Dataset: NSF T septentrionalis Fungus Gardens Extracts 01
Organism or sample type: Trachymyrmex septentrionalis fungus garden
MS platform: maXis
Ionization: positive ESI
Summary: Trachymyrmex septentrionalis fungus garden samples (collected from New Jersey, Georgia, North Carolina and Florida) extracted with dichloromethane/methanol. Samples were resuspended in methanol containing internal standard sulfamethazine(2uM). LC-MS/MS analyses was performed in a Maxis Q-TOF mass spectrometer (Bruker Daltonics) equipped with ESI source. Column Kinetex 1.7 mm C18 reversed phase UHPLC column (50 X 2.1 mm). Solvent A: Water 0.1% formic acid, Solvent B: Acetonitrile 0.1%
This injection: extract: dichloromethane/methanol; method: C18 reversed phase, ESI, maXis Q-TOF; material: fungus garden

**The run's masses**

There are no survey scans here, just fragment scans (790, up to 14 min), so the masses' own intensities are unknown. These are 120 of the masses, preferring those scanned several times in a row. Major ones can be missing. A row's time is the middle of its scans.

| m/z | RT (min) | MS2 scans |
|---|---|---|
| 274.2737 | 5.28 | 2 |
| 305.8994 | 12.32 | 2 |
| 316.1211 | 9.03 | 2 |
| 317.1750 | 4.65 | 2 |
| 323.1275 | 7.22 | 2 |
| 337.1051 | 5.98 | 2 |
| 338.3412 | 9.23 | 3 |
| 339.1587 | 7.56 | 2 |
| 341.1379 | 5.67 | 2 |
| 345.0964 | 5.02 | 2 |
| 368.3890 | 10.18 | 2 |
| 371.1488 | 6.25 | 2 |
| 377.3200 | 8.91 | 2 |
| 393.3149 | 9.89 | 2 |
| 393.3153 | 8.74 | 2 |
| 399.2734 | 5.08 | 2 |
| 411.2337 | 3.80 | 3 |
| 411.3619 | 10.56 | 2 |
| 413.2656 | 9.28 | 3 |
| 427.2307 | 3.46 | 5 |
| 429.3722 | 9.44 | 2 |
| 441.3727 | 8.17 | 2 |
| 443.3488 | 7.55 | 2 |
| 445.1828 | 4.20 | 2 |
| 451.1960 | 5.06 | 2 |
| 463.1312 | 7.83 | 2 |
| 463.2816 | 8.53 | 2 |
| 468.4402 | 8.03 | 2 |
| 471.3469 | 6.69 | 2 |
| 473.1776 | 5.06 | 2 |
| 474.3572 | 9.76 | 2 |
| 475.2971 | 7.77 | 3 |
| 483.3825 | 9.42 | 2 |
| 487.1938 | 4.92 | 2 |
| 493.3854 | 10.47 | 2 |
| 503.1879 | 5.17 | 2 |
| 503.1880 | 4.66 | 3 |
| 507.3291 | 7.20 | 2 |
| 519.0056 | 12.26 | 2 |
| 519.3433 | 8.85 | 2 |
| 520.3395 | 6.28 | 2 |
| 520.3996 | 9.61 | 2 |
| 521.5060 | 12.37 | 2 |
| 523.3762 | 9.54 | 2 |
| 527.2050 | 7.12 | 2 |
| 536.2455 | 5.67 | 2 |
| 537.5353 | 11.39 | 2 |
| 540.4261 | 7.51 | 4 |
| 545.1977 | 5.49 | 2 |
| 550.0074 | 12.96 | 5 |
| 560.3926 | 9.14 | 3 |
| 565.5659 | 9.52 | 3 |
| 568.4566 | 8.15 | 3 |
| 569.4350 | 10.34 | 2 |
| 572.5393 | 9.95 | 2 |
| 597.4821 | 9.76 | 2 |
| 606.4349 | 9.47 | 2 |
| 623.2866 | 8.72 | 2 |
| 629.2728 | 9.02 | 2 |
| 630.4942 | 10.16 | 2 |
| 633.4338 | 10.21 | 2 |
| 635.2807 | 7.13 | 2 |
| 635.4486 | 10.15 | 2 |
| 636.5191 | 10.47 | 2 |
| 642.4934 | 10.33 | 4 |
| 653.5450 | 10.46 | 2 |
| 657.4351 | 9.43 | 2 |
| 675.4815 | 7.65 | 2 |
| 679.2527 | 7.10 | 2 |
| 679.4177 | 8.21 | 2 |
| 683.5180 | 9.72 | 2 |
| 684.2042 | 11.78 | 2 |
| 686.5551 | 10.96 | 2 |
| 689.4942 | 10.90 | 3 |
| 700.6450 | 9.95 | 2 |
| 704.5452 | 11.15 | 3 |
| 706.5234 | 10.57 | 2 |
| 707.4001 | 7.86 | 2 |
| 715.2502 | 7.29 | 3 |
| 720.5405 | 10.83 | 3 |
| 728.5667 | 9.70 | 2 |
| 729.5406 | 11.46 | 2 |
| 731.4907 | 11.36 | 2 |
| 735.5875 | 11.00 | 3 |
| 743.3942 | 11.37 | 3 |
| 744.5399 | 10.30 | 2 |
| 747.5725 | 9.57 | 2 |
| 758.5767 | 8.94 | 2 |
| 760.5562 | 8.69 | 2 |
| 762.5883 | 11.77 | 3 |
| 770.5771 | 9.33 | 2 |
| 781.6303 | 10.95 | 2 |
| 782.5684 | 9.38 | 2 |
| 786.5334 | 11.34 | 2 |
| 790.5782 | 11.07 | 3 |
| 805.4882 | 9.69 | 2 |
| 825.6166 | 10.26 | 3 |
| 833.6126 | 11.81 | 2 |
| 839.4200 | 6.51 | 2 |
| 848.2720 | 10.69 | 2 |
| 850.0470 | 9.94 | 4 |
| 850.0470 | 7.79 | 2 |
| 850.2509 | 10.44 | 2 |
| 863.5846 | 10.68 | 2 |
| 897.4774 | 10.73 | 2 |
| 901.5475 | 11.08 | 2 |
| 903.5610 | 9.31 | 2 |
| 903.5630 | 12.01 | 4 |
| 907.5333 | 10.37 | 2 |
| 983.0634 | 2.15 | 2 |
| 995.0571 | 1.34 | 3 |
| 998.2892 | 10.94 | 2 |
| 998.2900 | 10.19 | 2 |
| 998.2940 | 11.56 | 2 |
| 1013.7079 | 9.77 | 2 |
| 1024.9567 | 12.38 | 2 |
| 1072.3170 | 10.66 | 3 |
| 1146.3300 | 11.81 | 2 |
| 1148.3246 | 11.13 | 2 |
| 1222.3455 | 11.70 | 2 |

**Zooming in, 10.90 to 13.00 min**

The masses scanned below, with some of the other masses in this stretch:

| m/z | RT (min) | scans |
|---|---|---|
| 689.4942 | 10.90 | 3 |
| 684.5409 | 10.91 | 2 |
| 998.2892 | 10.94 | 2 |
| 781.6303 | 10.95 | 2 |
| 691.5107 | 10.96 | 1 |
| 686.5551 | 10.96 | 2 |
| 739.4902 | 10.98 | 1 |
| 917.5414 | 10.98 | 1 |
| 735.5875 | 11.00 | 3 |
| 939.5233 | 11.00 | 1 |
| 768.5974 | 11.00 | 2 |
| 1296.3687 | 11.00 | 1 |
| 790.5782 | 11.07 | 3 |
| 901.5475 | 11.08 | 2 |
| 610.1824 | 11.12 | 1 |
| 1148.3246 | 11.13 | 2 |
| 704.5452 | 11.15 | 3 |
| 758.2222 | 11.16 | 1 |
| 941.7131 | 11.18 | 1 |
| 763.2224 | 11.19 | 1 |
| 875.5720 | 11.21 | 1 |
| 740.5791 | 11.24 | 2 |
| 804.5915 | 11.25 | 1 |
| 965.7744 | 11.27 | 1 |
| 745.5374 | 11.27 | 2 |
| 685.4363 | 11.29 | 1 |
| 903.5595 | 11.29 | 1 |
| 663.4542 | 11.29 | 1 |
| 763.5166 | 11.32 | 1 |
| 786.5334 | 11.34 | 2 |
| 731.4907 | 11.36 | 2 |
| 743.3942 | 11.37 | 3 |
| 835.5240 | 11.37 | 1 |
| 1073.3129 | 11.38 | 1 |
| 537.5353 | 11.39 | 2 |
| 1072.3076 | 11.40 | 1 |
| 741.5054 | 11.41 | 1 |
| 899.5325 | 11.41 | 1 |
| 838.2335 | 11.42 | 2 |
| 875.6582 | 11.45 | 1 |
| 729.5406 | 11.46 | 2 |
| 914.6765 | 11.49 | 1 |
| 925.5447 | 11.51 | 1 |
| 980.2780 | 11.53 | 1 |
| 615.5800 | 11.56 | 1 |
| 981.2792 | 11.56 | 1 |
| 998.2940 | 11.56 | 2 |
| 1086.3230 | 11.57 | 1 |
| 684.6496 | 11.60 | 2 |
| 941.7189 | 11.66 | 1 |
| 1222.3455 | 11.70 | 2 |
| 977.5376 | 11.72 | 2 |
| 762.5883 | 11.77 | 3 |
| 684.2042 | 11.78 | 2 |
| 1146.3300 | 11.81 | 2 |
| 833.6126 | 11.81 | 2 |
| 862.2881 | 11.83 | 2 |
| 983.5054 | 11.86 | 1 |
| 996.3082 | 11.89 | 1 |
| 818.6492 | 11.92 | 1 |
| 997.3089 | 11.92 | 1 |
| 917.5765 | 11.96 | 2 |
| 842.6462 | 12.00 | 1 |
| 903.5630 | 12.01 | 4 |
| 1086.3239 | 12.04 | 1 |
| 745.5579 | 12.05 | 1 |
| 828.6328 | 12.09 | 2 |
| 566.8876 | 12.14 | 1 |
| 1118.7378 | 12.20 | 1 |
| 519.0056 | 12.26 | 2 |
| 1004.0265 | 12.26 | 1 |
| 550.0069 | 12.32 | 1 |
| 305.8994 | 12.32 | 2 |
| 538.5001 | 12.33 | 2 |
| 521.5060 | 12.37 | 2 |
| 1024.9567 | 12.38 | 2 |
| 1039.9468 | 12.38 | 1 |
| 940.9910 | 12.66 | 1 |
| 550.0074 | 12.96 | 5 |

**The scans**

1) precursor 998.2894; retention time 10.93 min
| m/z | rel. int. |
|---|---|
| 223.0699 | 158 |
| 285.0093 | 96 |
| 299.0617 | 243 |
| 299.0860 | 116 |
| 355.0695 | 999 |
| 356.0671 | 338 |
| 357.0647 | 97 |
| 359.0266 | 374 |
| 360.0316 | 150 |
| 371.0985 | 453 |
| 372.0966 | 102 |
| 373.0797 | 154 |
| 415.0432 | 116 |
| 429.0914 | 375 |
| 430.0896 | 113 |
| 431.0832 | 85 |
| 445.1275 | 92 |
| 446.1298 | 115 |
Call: Reads as siloxane background ion.

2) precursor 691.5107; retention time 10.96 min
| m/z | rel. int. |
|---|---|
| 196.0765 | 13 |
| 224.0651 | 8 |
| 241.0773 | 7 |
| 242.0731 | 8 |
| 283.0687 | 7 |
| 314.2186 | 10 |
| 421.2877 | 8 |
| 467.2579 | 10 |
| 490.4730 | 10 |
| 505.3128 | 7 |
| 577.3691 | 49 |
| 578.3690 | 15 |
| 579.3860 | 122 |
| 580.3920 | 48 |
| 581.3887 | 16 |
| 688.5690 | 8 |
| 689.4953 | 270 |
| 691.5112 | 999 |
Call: Tentative composition C39H72NaO8+. Another ion of the same compound would help confirm this.

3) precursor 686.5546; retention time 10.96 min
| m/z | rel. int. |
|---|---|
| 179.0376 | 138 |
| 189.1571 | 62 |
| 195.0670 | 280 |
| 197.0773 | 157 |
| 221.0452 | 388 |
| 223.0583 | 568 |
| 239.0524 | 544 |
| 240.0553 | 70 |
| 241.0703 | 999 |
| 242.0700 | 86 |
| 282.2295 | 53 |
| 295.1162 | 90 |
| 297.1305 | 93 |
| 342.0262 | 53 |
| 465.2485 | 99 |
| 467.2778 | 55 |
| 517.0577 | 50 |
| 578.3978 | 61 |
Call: Tentative composition C39H76NO8+. This scan alone may not settle the call.
Assigned peaks:
195.0670 C13H9NO+•
221.0452 C11H9O5+
241.0703 C11H13O6+
295.1162 C15H19O6+

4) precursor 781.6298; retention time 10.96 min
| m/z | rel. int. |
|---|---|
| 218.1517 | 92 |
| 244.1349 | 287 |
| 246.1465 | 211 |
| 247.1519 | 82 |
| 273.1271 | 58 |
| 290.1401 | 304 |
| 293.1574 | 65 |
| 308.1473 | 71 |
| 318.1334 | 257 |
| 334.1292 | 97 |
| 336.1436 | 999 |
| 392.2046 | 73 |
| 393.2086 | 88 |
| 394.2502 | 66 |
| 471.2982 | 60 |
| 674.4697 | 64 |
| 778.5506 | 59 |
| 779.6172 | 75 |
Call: Tentative composition C45H85N2O8+. Another ion of the same compound would help confirm this.
Assigned peaks:
273.1271 C20H17O+
290.1401 C19H18N2O+•
318.1334 C17H20NO5+
334.1292 C17H20NO6+
336.1436 C17H22NO6+
392.2046 C21H30NO6+

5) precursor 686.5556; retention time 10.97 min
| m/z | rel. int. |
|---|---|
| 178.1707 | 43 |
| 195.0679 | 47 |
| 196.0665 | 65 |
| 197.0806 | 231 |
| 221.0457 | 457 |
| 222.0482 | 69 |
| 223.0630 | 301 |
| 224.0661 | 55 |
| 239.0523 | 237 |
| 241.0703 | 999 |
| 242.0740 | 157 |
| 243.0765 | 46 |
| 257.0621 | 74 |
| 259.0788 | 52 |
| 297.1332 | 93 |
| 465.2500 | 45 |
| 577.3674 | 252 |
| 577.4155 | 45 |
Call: Tentative composition C39H76NO8+. This scan alone may not settle the call.

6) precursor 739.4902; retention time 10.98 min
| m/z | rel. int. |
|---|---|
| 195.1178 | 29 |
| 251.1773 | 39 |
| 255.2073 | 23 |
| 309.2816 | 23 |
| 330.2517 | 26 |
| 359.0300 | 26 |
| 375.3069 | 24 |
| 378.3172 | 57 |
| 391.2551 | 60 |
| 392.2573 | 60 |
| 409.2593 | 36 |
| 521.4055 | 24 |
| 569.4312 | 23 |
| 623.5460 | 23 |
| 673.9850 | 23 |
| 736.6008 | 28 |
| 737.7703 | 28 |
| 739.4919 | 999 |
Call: Tentative composition C41H72O9P+. Another ion of the same compound would help confirm this.

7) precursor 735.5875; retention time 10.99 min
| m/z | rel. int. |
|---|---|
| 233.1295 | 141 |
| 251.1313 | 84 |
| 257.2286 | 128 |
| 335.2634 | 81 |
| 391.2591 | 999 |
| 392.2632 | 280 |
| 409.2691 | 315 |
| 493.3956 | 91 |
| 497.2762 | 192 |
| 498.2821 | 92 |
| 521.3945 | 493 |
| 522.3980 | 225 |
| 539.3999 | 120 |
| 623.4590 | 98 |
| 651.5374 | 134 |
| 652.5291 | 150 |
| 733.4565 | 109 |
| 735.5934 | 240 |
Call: Tentative composition C43H79N2O7+.
Assigned peaks:
391.2591 C22H35N2O4+
409.2691 C22H37N2O5+
521.3945 C30H53N2O5+
652.5291 C42H70NO4+
735.5934 precursor

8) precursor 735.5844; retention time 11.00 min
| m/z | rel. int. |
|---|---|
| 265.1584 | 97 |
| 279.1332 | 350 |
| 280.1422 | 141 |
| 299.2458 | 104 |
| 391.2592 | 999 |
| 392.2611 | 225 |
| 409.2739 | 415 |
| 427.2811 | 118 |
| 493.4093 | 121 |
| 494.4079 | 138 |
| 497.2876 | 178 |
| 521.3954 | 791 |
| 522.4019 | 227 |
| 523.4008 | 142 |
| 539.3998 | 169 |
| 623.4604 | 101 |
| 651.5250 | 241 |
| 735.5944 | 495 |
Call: Tentative composition C43H79N2O7+.
Assigned peaks:
265.1584 C19H21O+
279.1332 C14H19N2O4+
280.1422 C14H20N2O4+•
391.2592 C22H35N2O4+
427.2811 C22H39N2O6+
493.4093 C27H57O7+
494.4079 C29H54N2O4+•
521.3954 C30H53N2O5+
522.4019 C30H54N2O5+•
523.4008 C31H55O6+
623.4604 C35H63N2O7+
735.5944 precursor

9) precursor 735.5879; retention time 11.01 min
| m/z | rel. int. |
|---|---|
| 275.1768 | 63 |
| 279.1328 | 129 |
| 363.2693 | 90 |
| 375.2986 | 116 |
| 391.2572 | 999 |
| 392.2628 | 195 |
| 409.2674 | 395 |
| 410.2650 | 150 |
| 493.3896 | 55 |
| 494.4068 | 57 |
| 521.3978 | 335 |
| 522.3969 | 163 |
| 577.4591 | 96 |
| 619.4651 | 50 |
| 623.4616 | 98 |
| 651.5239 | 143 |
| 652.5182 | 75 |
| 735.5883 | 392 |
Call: Tentative composition C43H79N2O7+.
Assigned peaks:
279.1328 C14H19N2O4+
363.2693 C26H35O+
375.2986 C23H39N2O2+
391.2572 C22H35N2O4+
409.2674 C22H37N2O5+
410.2650 C23H38O6+•
493.3896 C30H53O5+
577.4591 C34H61N2O5+
619.4651 C36H63N2O6+
623.4616 C35H63N2O7+
651.5239 C42H69NO4+•
735.5883 precursor

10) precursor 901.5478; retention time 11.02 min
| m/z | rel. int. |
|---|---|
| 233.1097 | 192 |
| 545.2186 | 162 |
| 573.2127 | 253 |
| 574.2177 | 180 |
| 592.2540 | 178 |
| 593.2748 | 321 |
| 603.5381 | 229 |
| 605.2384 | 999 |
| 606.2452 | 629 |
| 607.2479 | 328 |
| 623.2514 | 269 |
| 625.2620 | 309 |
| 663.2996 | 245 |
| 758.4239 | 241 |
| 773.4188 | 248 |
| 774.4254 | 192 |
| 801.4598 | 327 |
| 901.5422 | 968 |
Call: Tentative composition C55H73N4O7+. This scan alone may not settle the call.
Assigned peaks:
545.2186 C33H29N4O4+
573.2127 C34H29N4O5+
592.2540 C36H36N2O6+•
593.2748 C35H37N4O5+
605.2384 C35H33N4O6+
606.2452 C37H36NO7+
623.2514 C35H35N4O7+
625.2620 C35H37N4O7+
773.4188 C48H57N2O7+
901.5422 precursor

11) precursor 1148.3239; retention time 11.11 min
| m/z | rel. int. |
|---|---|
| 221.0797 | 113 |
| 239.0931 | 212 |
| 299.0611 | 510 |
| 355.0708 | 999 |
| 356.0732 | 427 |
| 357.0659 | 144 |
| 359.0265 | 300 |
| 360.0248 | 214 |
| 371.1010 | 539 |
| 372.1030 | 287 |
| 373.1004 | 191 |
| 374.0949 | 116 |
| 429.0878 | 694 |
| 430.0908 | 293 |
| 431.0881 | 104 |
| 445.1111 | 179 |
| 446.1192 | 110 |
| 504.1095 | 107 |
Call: Reads as siloxane background ion.

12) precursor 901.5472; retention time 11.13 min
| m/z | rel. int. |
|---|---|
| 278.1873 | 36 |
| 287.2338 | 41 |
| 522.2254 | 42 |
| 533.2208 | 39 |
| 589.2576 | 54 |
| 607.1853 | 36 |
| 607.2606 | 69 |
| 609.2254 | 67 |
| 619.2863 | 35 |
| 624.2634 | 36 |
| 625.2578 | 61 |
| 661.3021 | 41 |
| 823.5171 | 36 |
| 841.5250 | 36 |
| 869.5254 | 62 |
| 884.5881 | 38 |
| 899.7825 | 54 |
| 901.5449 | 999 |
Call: Tentative composition C55H73N4O7+. This scan alone may not settle the call.

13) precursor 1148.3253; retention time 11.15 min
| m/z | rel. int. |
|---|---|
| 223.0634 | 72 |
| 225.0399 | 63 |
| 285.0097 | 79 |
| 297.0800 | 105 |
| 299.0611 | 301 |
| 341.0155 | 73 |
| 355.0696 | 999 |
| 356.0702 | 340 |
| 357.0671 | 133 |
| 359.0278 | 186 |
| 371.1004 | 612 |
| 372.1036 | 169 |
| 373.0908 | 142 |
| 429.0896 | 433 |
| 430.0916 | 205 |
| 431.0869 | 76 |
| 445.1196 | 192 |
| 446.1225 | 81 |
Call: Reads as siloxane background ion.

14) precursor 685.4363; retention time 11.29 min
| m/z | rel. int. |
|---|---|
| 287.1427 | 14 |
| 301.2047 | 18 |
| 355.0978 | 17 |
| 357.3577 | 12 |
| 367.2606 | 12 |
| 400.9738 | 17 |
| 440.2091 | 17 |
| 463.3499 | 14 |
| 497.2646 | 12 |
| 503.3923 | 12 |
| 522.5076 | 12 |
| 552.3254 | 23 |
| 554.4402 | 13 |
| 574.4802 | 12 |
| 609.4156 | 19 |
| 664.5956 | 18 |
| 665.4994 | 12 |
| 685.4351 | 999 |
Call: Tentative composition C42H63NaO4P+. This scan alone may not settle the call.

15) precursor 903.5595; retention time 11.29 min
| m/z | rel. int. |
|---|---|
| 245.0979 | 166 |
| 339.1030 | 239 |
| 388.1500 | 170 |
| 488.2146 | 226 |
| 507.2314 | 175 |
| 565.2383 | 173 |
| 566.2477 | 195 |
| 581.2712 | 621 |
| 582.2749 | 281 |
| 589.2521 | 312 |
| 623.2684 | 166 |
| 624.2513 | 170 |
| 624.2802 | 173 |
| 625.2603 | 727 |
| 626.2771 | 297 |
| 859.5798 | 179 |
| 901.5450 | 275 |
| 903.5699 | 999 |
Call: Tentative composition C55H75N4O7+. This scan alone may not settle the call.

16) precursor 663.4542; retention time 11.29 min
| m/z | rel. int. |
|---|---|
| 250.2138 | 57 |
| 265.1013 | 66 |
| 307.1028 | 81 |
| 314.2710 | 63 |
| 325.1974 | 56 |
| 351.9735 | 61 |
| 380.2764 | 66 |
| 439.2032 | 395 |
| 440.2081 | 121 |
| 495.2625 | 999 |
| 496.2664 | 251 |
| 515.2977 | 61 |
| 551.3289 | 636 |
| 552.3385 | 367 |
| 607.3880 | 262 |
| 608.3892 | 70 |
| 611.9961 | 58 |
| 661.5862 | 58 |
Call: Likely Tris(2,4-di-tert-butylphenyl)phosphate, CC(C)(C)c1ccc(OP(=O)(Oc2ccc(C(C)(C)C)cc2C(C)(C)C)Oc2ccc(C(C)(C)C)cc2C(C)(C)C)c(C(C)(C)C)c1 (C42H63O4P, [M+H]+). Class: Organic phosphoric acids and derivatives.
Assigned peaks:
265.1013 C21H13+
439.2032 C26H32O4P+
551.3289 C34H48O4P+
552.3385 C34H49O4P+•
607.3880 C38H56O4P+ (loss of C4H8)
Structure candidates for C42H63O4P [M+H]+, most likely first:
Tris(2,4-di-tert-butylphenyl)phosphate, CC(C)(C)c1ccc(OP(=O)(Oc2ccc(C(C)(C)C)cc2C(C)(C)C)Oc2ccc(C(C)(C)C)cc2C(C)(C)C)c(C(C)(C)C)c1 (80%)
other (20%)

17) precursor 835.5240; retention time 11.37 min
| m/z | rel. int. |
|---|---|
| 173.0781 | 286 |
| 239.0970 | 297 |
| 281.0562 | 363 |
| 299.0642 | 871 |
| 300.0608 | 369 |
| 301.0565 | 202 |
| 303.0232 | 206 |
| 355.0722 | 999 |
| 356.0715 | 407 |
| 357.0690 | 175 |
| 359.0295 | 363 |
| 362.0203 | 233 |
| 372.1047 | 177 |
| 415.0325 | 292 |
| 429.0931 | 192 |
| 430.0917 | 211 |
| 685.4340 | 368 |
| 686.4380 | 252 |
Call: Reads as siloxane background ion.

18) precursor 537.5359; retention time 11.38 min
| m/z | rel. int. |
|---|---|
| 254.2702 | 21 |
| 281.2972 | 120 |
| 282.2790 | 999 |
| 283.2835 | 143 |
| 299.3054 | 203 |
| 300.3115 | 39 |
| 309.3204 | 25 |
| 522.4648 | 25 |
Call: Likely formula C34H68N2O2 ([M+H]+, ion C34H69N2O2+). This scan alone may not settle the call.
Assigned peaks:
282.2790 C18H36NO+
299.3054 C18H39N2O+
Structure candidates for C34H68N2O2 [M+H]+, most likely first:
N-[2-(hexadecanoylamino)ethyl]hexadecanamide, CCCCCCCCCCCCCCCC(=O)NCCNC(=O)CCCCCCCCCCCCCCC (45%)
other (55%)

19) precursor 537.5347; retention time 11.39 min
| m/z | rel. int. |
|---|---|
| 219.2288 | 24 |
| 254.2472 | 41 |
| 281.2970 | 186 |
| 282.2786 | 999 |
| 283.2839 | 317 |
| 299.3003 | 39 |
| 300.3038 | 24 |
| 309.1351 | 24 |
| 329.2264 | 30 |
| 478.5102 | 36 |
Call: [M+H]+ of C34H68N2O2; a weak lead is N-[2-(hexadecanoylamino)ethyl]hexadecanamide, CCCCCCCCCCCCCCCC(=O)NCCNC(=O)CCCCCCCCCCCCCCC or something close to it. Class: Fatty Acyls. This scan alone may not settle the call.
Assigned peaks:
254.2472 C16H32NO+
282.2786 C18H36NO+

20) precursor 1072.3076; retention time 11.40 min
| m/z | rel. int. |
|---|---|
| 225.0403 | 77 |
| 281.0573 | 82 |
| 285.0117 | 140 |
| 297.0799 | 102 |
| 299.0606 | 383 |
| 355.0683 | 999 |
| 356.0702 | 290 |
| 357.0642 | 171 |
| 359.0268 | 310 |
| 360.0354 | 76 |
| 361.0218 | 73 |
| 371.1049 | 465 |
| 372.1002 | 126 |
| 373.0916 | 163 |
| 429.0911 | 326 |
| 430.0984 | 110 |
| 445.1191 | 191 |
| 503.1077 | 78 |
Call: Reads as siloxane background ion.

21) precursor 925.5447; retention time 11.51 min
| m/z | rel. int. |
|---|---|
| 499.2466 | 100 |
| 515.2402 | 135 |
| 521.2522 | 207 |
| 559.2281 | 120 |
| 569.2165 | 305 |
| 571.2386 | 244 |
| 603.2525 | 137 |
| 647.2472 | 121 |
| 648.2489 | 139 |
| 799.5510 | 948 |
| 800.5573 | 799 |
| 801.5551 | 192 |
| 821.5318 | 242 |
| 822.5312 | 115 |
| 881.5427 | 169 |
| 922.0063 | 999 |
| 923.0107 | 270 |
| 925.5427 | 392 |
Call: Tentative composition C55H74N4NaO7+.

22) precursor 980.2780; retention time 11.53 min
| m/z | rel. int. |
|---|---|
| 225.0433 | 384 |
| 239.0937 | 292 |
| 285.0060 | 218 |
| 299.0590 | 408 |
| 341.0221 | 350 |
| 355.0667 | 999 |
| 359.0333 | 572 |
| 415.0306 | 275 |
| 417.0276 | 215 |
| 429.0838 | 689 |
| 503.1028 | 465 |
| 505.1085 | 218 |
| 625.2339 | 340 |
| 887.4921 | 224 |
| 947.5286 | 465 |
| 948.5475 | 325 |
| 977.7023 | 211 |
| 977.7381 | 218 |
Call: Reads as siloxane background ion. This scan alone may not settle the call.

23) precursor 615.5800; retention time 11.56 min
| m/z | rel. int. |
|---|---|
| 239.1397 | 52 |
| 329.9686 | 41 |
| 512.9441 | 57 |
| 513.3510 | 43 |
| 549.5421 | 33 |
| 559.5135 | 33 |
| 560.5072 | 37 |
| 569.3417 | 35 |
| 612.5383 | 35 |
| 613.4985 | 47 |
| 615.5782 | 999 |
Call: Tentative composition C38H76N2NaO2+. Another ion of the same compound would help confirm this.

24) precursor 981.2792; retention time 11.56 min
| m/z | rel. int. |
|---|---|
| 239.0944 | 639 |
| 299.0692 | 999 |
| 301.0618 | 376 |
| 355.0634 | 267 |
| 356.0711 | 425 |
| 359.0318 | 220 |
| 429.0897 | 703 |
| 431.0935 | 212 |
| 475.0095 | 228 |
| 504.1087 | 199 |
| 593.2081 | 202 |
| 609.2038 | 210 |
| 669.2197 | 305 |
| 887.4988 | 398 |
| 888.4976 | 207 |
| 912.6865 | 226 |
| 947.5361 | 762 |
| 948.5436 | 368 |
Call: Reads as siloxane background ion. This scan alone may not settle the call.

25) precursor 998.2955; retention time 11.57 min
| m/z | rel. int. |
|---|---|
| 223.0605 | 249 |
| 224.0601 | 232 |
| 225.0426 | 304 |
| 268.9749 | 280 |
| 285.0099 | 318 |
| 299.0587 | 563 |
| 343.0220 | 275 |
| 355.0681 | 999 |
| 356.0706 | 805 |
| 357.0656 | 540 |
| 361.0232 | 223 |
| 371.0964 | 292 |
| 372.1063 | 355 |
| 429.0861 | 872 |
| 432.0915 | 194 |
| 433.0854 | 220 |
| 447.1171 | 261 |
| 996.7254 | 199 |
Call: Reads as siloxane background ion.

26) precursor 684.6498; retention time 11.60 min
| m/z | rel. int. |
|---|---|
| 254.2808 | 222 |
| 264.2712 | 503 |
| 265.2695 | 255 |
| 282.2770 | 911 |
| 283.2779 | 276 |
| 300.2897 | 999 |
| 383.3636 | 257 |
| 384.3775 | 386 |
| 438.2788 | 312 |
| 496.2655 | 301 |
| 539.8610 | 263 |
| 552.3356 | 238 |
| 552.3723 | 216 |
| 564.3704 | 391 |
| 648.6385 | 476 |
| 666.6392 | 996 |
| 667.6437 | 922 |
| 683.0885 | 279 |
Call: Probably Cer 42:0;O4, C42H85NO5, as [M+H]+.

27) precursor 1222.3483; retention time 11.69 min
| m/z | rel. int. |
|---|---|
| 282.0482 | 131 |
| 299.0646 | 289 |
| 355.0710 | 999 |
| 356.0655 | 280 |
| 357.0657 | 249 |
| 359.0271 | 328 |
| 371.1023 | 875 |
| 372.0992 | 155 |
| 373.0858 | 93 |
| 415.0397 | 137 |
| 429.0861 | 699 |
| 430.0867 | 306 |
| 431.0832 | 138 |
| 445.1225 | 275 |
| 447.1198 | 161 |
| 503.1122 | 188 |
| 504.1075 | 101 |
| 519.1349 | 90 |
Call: Reads as siloxane background ion.

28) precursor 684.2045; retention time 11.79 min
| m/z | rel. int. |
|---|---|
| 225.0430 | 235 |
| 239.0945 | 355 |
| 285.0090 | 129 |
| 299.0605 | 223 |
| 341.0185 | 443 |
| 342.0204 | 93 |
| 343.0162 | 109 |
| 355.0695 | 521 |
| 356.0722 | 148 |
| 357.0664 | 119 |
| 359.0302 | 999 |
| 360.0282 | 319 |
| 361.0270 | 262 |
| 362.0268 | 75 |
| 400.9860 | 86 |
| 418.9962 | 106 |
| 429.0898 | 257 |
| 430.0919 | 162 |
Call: Reads as siloxane background ion.

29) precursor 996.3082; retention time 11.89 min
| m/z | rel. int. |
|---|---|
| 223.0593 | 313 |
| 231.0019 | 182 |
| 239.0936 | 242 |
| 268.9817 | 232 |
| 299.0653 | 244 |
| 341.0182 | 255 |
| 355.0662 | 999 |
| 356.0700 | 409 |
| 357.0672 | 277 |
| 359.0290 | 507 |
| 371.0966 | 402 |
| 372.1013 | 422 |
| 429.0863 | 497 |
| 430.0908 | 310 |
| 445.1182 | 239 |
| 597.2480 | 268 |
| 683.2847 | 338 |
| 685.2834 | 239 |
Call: Reads as siloxane background ion. This scan alone may not settle the call.

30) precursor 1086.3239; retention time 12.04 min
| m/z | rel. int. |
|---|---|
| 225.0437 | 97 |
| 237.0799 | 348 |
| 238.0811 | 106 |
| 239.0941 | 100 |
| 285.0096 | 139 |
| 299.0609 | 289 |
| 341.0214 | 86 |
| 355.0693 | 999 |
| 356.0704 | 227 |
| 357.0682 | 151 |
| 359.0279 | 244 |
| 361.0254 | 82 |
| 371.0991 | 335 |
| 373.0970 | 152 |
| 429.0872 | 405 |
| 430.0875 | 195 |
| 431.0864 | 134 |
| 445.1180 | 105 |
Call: Reads as siloxane background ion.

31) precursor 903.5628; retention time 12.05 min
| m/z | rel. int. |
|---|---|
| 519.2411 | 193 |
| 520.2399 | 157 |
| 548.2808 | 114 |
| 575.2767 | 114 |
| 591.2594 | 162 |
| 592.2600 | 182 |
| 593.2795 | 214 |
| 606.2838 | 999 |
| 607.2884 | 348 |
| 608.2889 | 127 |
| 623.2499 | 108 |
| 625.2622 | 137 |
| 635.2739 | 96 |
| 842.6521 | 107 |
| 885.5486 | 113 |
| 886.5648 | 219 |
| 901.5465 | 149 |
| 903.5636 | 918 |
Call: Tentative composition C55H75N4O7+. Class: Tetrapyrroles and derivatives.
Assigned peaks:
548.2808 C36H38NO4+
591.2594 C35H35N4O5+
593.2795 C37H39NO6+•
606.2838 C38H40NO6+
623.2499 C35H35N4O7+
625.2622 C35H37N4O7+
635.2739 C38H39N2O7+
885.5486 C55H73N4O6+ (loss of H2O)
903.5636 precursor
Structure candidates for C55H74N4O7 [M+H]+, most likely first:
C=Cc1c(C)c2cc3nc(c4c5nc(cc6[nH]c(cc1[nH]2)c(C)c6CC)C(C)=C5C(=O)OC4(O)C(=O)OC)C(CCC(=O)OCC=C(C)CCCC(C)CCCC(C)CCCC(C)C)C3C (15%)
C=Cc1c(C)c2cc3nc(c4c5nc(cc6[nH]c(cc1[nH]2)c(C)c6CC)C(C)=C5C1(O)OOC41C(=O)OC)C(CCC(=O)OCC=C(C)CCCC(C)CCCC(C)CCCC(C)C)C3C (7%)
other (78%)

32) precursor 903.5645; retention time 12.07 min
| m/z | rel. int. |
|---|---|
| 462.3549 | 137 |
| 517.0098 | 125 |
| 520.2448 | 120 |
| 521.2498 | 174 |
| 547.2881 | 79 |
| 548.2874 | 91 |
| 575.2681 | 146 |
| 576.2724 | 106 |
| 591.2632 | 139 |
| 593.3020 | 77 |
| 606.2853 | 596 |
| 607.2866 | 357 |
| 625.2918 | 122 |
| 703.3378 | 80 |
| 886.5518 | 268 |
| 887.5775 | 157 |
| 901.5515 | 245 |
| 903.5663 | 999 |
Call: Likely formula C55H74N4O7 ([M+H]+, ion C55H75N4O7+). This scan alone may not settle the call.
Assigned peaks:
520.2448 C29H34N3O6+
521.2498 C29H35N3O6+•
548.2874 C32H40N2O6+•
575.2681 C37H37NO5+•
591.2632 C37H37NO6+•
593.3020 C37H41N2O5+
606.2853 C38H40NO6+
625.2918 C37H41N2O7+
703.3378 C43H47N2O7+
903.5663 precursor

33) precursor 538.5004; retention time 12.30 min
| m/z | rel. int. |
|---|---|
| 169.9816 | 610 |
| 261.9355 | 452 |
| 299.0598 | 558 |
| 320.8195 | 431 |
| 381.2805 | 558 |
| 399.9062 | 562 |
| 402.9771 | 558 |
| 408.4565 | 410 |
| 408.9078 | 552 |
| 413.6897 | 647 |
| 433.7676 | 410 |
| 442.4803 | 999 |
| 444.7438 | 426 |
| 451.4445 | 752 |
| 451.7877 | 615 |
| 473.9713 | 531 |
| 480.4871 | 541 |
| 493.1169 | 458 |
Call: Reads as inorganic or metal-containing ion.

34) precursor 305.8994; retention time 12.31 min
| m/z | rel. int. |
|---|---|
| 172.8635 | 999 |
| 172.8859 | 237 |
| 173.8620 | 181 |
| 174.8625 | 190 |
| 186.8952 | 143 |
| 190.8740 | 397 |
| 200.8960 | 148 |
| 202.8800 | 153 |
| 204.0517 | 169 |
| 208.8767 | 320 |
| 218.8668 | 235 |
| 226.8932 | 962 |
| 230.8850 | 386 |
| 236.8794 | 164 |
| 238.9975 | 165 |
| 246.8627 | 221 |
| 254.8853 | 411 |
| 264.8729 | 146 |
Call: Reads as inorganic or metal-containing ion. This scan alone may not settle the call.

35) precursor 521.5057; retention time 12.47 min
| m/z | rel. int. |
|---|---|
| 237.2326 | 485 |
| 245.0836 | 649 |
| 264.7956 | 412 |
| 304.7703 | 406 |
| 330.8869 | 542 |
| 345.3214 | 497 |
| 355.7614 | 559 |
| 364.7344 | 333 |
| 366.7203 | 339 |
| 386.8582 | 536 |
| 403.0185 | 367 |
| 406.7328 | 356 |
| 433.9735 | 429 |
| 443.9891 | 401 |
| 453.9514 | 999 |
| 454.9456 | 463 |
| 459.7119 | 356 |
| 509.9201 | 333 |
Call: Reads as inorganic or metal-containing ion.

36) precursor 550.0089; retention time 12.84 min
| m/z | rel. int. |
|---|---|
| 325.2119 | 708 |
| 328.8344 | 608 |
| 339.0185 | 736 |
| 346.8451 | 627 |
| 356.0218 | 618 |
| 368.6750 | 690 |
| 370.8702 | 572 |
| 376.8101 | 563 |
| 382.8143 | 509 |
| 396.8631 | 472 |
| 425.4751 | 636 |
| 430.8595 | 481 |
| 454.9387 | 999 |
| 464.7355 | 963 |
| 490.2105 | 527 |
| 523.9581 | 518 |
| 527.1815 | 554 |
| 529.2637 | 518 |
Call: Reads as inorganic or metal-containing ion.

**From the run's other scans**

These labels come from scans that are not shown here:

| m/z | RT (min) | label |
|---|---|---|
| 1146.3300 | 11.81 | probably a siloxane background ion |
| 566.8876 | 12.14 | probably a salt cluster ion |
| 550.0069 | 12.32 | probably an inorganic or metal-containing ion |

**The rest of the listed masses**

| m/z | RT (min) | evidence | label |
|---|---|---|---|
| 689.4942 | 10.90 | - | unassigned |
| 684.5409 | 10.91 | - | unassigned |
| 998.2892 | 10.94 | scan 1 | probably a siloxane background ion |
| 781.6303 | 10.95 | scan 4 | tentatively C45H85N2O8+ |
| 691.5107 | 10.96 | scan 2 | tentatively C39H72NaO8+ |
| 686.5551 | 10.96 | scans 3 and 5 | tentatively C39H76NO8+ |
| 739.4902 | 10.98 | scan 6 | tentatively C41H72O9P+ |
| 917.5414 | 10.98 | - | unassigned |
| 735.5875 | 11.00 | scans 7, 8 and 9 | tentatively C43H79N2O7+ |
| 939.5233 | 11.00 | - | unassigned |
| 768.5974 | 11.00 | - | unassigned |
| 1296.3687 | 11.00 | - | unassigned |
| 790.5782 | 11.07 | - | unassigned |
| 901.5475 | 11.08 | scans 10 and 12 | tentatively C55H73N4O7+ |
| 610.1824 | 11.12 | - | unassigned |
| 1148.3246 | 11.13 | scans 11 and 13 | probably a siloxane background ion |
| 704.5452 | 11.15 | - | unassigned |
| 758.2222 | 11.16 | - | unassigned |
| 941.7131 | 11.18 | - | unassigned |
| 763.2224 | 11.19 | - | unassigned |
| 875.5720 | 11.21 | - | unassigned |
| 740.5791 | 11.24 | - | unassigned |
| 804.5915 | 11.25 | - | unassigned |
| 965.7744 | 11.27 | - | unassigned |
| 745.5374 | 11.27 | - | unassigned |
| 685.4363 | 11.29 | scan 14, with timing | probably [M+Na]+ of the molecule that gives 663.4542 (likely Tris(2,4-di-tert-butylphenyl)phosphate), usually a lab contaminant |
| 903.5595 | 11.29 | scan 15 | tentatively C55H75N4O7+ |
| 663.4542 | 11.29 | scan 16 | likely Tris(2,4-di-tert-butylphenyl)phosphate, C42H63O4P [M+H]+, usually a lab contaminant |
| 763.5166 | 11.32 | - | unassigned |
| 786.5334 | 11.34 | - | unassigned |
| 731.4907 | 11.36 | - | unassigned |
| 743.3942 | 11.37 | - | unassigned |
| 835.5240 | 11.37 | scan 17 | probably a siloxane background ion |
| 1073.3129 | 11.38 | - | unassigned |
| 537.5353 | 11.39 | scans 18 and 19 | tentatively N-[2-(hexadecanoylamino)ethyl]hexadecanamide or an isomer, C34H68N2O2 [M+H]+, usually a lab contaminant |
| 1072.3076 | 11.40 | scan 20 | probably a siloxane background ion |
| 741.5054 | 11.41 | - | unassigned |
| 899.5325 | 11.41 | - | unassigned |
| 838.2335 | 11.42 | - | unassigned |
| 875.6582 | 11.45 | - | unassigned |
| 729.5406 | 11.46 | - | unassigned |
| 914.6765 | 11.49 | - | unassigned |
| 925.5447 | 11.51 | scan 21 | tentatively C55H74N4NaO7+ |
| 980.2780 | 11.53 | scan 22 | probably a siloxane background ion |
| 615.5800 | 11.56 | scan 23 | tentatively C38H76N2NaO2+ |
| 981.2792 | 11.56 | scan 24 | probably a siloxane background ion |
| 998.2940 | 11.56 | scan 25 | probably a siloxane background ion |
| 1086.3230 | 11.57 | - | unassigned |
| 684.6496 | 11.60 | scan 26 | likely Cer 42:0;O4, C42H85NO5 [M+H]+ |
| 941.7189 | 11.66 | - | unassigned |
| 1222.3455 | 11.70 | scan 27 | probably a siloxane background ion |
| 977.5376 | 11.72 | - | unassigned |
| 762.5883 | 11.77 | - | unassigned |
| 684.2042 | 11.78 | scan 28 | probably a siloxane background ion |
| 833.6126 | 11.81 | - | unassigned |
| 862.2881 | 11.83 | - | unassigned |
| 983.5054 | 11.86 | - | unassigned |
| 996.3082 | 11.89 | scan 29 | probably a siloxane background ion |
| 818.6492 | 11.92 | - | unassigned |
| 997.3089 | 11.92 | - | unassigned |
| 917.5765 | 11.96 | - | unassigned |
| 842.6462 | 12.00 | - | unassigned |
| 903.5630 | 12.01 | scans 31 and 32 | probably C55H74N4O7 [M+H]+ |
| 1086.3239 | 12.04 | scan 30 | probably a siloxane background ion |
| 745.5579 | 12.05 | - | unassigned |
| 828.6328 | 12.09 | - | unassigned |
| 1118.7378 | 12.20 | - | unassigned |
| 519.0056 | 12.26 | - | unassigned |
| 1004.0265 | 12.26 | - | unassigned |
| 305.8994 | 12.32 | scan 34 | probably an inorganic or metal-containing ion |
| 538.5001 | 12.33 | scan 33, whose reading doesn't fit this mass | unassigned |
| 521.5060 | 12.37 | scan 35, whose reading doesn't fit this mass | unassigned |
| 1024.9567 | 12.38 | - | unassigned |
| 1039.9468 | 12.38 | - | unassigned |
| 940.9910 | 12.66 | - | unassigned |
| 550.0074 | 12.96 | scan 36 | probably an inorganic or metal-containing ion |

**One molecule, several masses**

- At 11.29 min, 2 masses probably come from one molecule, likely Tris(2,4-di-tert-butylphenyl)phosphate (C42H63O4P), usually a lab contaminant: 663.4542 [M+H]+ and 685.4363 [M+Na]+.